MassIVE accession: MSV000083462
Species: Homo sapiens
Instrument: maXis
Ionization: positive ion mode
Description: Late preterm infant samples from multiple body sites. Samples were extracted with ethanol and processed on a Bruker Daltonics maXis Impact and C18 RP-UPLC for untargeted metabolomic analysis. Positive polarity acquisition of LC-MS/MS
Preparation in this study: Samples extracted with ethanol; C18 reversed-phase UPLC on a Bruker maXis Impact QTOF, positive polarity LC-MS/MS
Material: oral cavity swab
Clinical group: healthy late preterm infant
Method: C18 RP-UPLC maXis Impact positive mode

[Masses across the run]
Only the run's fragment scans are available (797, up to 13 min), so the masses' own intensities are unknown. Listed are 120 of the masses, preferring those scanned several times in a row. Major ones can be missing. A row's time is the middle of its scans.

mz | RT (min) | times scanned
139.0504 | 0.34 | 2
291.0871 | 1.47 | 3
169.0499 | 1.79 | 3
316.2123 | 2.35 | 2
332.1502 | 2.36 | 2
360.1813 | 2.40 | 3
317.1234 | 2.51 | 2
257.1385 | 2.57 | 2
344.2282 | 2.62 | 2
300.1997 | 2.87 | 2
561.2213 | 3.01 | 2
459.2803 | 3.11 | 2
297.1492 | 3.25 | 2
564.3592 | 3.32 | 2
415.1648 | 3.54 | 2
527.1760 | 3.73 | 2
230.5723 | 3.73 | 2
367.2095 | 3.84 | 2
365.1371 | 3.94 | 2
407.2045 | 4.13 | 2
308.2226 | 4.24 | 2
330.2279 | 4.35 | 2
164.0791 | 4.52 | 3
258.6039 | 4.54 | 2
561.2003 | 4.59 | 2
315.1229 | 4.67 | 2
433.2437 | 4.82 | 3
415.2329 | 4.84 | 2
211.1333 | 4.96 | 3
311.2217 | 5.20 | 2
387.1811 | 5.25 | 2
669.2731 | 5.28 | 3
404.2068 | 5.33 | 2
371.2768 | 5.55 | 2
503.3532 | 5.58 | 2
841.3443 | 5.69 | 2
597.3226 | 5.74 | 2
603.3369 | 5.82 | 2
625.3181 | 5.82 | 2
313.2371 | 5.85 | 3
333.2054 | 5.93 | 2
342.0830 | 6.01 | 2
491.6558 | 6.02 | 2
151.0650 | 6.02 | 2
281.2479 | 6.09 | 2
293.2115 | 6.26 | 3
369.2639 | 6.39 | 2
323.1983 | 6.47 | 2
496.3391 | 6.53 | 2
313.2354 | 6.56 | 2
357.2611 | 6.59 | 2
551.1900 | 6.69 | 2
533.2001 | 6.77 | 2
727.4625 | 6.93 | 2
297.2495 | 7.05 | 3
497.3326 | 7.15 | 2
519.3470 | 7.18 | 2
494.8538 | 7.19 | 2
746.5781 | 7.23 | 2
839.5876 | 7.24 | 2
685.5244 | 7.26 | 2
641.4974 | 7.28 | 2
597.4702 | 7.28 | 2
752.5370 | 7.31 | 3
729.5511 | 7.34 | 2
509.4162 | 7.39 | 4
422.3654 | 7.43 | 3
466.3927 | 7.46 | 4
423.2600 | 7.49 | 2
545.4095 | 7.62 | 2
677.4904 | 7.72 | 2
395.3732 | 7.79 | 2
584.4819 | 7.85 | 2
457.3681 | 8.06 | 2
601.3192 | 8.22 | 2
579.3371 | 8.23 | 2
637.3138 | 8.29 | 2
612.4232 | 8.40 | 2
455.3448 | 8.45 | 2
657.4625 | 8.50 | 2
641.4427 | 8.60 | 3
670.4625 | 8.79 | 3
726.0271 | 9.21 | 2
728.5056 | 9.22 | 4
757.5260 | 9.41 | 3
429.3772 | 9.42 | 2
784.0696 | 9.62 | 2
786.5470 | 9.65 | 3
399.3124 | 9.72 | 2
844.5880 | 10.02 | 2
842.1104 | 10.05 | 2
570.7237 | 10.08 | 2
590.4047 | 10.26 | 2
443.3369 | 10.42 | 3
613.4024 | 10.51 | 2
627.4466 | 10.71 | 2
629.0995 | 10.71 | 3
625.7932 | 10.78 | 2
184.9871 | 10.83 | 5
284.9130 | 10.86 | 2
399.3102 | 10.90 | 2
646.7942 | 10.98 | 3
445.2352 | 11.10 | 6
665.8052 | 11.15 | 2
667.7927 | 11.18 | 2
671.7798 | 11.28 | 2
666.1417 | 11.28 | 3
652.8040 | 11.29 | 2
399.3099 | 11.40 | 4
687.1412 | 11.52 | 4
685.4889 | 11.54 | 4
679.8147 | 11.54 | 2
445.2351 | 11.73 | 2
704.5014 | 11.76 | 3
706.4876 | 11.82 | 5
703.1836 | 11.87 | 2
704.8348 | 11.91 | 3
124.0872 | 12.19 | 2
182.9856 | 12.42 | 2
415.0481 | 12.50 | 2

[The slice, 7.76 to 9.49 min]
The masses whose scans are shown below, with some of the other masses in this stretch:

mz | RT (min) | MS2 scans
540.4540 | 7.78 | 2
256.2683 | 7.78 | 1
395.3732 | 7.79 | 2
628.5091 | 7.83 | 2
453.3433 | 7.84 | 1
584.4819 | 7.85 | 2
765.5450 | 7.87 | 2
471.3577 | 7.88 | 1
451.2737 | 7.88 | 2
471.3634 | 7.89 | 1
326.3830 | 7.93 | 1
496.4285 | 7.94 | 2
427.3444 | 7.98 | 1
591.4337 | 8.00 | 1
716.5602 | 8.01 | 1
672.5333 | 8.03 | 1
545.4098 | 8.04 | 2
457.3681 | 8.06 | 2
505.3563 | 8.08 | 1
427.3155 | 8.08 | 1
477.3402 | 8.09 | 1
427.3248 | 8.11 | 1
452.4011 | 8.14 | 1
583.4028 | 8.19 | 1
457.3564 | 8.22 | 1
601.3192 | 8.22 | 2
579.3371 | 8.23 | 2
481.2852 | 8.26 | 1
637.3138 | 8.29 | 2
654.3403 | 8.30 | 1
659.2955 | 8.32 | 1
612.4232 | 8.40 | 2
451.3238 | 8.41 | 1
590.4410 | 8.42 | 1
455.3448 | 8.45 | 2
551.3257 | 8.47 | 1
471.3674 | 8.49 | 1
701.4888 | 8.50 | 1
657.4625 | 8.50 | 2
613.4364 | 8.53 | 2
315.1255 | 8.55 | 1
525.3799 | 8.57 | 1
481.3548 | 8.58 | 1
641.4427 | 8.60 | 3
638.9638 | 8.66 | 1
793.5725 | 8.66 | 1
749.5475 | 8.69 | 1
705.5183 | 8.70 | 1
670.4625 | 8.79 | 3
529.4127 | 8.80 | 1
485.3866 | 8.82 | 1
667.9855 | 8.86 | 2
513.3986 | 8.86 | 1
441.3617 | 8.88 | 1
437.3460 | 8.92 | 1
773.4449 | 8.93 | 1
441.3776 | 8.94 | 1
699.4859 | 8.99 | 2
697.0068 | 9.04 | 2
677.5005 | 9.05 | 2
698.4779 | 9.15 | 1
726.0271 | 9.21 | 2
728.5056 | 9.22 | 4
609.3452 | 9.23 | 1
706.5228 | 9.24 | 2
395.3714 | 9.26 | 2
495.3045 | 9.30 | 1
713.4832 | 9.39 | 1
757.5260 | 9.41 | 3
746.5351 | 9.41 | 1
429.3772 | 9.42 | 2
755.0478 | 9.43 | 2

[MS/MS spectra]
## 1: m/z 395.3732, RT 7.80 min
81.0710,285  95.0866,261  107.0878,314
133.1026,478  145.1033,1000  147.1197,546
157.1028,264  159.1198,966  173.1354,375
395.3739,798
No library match. No formula scored well. Fragments with one fitting formula: 95.0866 C7H11+, 81.0710 C6H9+.

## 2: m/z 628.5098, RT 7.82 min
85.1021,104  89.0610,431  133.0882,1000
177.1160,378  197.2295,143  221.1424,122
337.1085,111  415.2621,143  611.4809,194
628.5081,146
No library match. No formula scored well. Losses from the precursor: NH3 to 611.4809. Fragments with one fitting formula: 85.1021 C6H13+.

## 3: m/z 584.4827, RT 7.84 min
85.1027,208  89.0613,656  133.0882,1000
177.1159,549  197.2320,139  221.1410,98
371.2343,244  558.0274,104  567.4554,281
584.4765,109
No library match. No formula scored well. Losses from the precursor: NH3 to 567.4554.

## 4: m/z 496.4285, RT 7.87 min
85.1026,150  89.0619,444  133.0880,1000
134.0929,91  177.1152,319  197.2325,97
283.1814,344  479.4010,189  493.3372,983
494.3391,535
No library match. No formula scored well. Losses from the precursor: NH3 to 479.4010.

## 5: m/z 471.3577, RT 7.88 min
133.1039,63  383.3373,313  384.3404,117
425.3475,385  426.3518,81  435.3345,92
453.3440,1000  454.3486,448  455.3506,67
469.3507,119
Best ion formula, uncertain: C29H47N2O3+. A better scan would help confirm this.

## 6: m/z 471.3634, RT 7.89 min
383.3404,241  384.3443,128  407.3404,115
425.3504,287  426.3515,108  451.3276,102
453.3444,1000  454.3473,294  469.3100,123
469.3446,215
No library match. No formula scored well.

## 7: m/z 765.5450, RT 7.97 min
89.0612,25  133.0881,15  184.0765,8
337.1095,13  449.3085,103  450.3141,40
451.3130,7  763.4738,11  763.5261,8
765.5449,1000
Best ion formula, uncertain: C42H79NaO8P+. Another ion of the same compound would help confirm this.

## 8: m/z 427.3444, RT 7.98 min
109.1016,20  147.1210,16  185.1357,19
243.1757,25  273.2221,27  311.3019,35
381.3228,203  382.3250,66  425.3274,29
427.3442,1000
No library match. No formula scored well. Fragments with one fitting formula: 109.1016 C8H13+.

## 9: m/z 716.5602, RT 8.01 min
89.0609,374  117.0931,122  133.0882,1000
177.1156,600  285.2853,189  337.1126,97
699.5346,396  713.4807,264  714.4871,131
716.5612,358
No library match. No formula scored well. Losses from the precursor: NH3 to 699.5346. Fragments with one fitting formula: 89.0609 C4H9O2+.

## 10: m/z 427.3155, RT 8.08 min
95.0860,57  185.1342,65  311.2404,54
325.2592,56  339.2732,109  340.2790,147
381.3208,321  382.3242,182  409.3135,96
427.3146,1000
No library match. No formula scored well. Fragments with one fitting formula: 95.0860 C7H11+.

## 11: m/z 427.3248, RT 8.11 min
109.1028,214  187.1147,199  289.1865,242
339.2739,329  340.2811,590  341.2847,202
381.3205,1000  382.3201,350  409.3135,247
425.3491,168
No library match. No formula scored well. Losses from the precursor: H2O to 409.3135, CH2O2 to 381.3205.

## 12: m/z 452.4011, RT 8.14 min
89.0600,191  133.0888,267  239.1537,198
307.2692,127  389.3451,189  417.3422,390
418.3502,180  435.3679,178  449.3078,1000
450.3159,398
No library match. No formula scored well. Fragments with one fitting formula: 89.0600 C4H9O2+.

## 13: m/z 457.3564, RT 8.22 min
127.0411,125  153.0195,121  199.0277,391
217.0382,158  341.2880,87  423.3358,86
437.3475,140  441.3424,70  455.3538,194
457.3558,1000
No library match. No formula scored well.

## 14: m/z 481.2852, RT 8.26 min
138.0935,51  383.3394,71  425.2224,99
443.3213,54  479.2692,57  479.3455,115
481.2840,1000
Best ion formula, uncertain: C32H37N2O2+. A better scan would help confirm this.

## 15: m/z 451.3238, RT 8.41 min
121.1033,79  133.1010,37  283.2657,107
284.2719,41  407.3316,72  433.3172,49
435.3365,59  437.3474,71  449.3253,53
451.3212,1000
Best ion formula, uncertain: C30H43O3+. A better scan would help confirm this.

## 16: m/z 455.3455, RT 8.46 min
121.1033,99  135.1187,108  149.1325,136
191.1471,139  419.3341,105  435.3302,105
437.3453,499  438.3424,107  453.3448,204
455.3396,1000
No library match. No formula scored well. Fragments with one fitting formula: 149.1325 C11H17+.

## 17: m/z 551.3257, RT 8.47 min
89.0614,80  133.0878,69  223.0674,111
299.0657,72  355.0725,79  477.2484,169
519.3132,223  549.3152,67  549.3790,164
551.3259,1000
Best ion formula, uncertain: C33H44FN2O4+. A better scan would help confirm this.

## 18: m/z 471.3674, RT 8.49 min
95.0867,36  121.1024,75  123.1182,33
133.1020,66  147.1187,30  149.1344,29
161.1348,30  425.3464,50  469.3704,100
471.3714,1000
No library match. No formula scored well. Fragments with one fitting formula: 133.1020 C10H13+, 95.0867 C7H11+.

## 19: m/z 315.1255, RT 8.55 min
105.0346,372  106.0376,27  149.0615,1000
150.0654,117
Best ion formula, uncertain: C18H19O5+. A better scan would help confirm this. Much of the strong signal is not assigned to this ion.

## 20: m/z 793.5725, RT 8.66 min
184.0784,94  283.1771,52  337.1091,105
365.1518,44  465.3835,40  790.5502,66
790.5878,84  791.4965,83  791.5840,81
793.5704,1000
Best ion formula, uncertain: C44H83NaO8P+. Another ion of the same compound would help confirm this.

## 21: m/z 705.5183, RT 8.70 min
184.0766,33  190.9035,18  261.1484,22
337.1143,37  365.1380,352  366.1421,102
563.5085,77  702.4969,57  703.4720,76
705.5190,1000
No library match. Formula candidates: C37H74N2O8P+, score 0.18.

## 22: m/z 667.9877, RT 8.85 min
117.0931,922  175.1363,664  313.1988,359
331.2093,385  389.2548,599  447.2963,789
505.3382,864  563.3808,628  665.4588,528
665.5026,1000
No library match. No formula scored well.

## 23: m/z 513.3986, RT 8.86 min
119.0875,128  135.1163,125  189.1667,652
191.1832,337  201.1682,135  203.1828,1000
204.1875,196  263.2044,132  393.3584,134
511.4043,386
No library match. No formula scored well. Fragments with one fitting formula: 135.1163 C10H15+.

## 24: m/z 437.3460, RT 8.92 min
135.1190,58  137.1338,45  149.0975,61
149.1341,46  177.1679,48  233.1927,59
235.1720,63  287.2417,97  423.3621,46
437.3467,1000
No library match. No formula scored well.

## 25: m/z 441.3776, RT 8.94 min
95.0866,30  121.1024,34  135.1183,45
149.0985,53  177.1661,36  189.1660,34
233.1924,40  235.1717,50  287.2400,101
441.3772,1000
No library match. No formula scored well. Fragments with one fitting formula: 121.1024 C9H13+, 95.0866 C7H11+.

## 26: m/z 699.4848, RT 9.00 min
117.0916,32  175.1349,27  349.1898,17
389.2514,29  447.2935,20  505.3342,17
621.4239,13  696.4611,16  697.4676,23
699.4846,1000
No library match. No formula scored well. Fragments with one fitting formula: 117.0916 C6H13O2+.

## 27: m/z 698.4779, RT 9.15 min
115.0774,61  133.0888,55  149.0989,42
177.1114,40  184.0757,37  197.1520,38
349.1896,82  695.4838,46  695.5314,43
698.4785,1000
Tentatively the lipid PC 30:4 (C38H68NO8P, [M+H]+).

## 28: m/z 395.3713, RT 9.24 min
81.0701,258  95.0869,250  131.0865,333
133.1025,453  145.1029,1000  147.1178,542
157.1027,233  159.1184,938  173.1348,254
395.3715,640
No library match. No formula scored well. Fragments with one fitting formula: 147.1178 C11H15+, 131.0865 C10H11+, 81.0701 C6H9+.

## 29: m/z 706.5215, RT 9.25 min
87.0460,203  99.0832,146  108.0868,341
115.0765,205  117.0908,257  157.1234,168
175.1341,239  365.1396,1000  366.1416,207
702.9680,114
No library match. No formula scored well. Fragments with one fitting formula: 157.1234 C9H17O2+, 115.0765 C6H11O2+.

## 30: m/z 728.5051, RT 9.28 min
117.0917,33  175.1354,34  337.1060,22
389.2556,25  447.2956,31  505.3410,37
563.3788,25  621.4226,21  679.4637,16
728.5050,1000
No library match. No formula scored well. Fragments with one fitting formula: 117.0917 C6H13O2+.

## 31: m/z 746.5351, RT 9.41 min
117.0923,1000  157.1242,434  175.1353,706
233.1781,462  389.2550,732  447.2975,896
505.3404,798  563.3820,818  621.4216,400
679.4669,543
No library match. No formula scored well.

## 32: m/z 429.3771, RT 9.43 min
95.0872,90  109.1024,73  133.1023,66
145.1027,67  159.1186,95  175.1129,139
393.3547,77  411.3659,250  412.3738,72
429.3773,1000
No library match. No formula scored well. Losses from the precursor: H2O to 411.3659, 2 H2O to 393.3547. Fragments with one fitting formula: 133.1023 C10H13+.

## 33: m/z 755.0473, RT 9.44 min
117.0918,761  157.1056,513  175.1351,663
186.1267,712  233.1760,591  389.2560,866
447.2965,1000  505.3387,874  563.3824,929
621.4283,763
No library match. No formula scored well. Fragments with one fitting formula: 117.0918 C6H13O2+.

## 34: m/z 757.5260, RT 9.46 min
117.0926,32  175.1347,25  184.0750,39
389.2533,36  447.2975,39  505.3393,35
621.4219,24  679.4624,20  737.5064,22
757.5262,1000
Best ion formula, uncertain: C42H75N2NaO6P+. Another ion of the same compound would help confirm this. Estimated probability 0.88.

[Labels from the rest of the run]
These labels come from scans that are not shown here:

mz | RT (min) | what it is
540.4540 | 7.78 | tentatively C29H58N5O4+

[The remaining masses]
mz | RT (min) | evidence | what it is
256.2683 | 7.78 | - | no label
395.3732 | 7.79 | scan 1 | no label
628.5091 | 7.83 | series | probably an ethoxylated polymer, in a series with steps of C2H4O
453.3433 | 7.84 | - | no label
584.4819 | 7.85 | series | probably an ethoxylated polymer, in a series with steps of C2H4O
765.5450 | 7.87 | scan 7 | tentatively C42H79NaO8P+
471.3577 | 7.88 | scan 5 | tentatively C29H47N2O3+
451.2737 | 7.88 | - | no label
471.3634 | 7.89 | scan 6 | no label
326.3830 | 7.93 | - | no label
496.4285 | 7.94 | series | probably an ethoxylated polymer, in a series with steps of C2H4O
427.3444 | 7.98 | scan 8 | no label
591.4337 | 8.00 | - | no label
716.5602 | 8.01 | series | probably an ethoxylated polymer, in a series with steps of C2H4O
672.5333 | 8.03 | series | probably an ethoxylated polymer, in a series with steps of C2H4O
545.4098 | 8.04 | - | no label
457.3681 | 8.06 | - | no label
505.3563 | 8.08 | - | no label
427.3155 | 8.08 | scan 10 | no label
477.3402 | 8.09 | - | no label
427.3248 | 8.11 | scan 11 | no label
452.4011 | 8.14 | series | probably an ethoxylated polymer, in a series with steps of C2H4O
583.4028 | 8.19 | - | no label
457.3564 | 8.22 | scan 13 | no label
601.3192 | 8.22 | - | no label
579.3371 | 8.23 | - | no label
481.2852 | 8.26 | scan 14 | tentatively C32H37N2O2+
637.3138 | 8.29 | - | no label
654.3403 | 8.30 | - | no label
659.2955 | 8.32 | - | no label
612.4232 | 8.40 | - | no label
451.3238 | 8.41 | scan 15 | tentatively C30H43O3+
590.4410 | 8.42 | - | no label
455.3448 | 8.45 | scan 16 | no label
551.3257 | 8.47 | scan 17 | tentatively C33H44FN2O4+
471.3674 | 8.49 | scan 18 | no label
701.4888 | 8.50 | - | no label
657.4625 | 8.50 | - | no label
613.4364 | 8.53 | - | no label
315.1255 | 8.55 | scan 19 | tentatively C18H19O5+ (the spectrum may be mixed)
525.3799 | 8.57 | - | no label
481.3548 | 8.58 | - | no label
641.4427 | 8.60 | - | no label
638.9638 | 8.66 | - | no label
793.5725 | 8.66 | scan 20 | tentatively C44H83NaO8P+
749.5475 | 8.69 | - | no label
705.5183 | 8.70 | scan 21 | no label
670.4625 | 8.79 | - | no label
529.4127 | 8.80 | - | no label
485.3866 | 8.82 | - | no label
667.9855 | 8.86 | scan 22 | no label
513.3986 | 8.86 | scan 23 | no label
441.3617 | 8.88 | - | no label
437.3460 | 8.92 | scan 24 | no label
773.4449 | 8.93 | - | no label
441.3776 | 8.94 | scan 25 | no label
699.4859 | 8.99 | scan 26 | no label
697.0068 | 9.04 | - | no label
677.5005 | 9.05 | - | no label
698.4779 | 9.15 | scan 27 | tentatively PC 30:4, C38H68NO8P [M+H]+
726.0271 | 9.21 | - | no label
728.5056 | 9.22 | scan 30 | no label
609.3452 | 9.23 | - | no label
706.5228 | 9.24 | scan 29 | no label
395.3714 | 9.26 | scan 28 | no label
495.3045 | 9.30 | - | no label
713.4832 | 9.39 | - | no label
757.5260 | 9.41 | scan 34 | tentatively C42H75N2NaO6P+
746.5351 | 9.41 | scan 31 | no label
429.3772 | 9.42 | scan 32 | no label
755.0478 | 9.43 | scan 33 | no label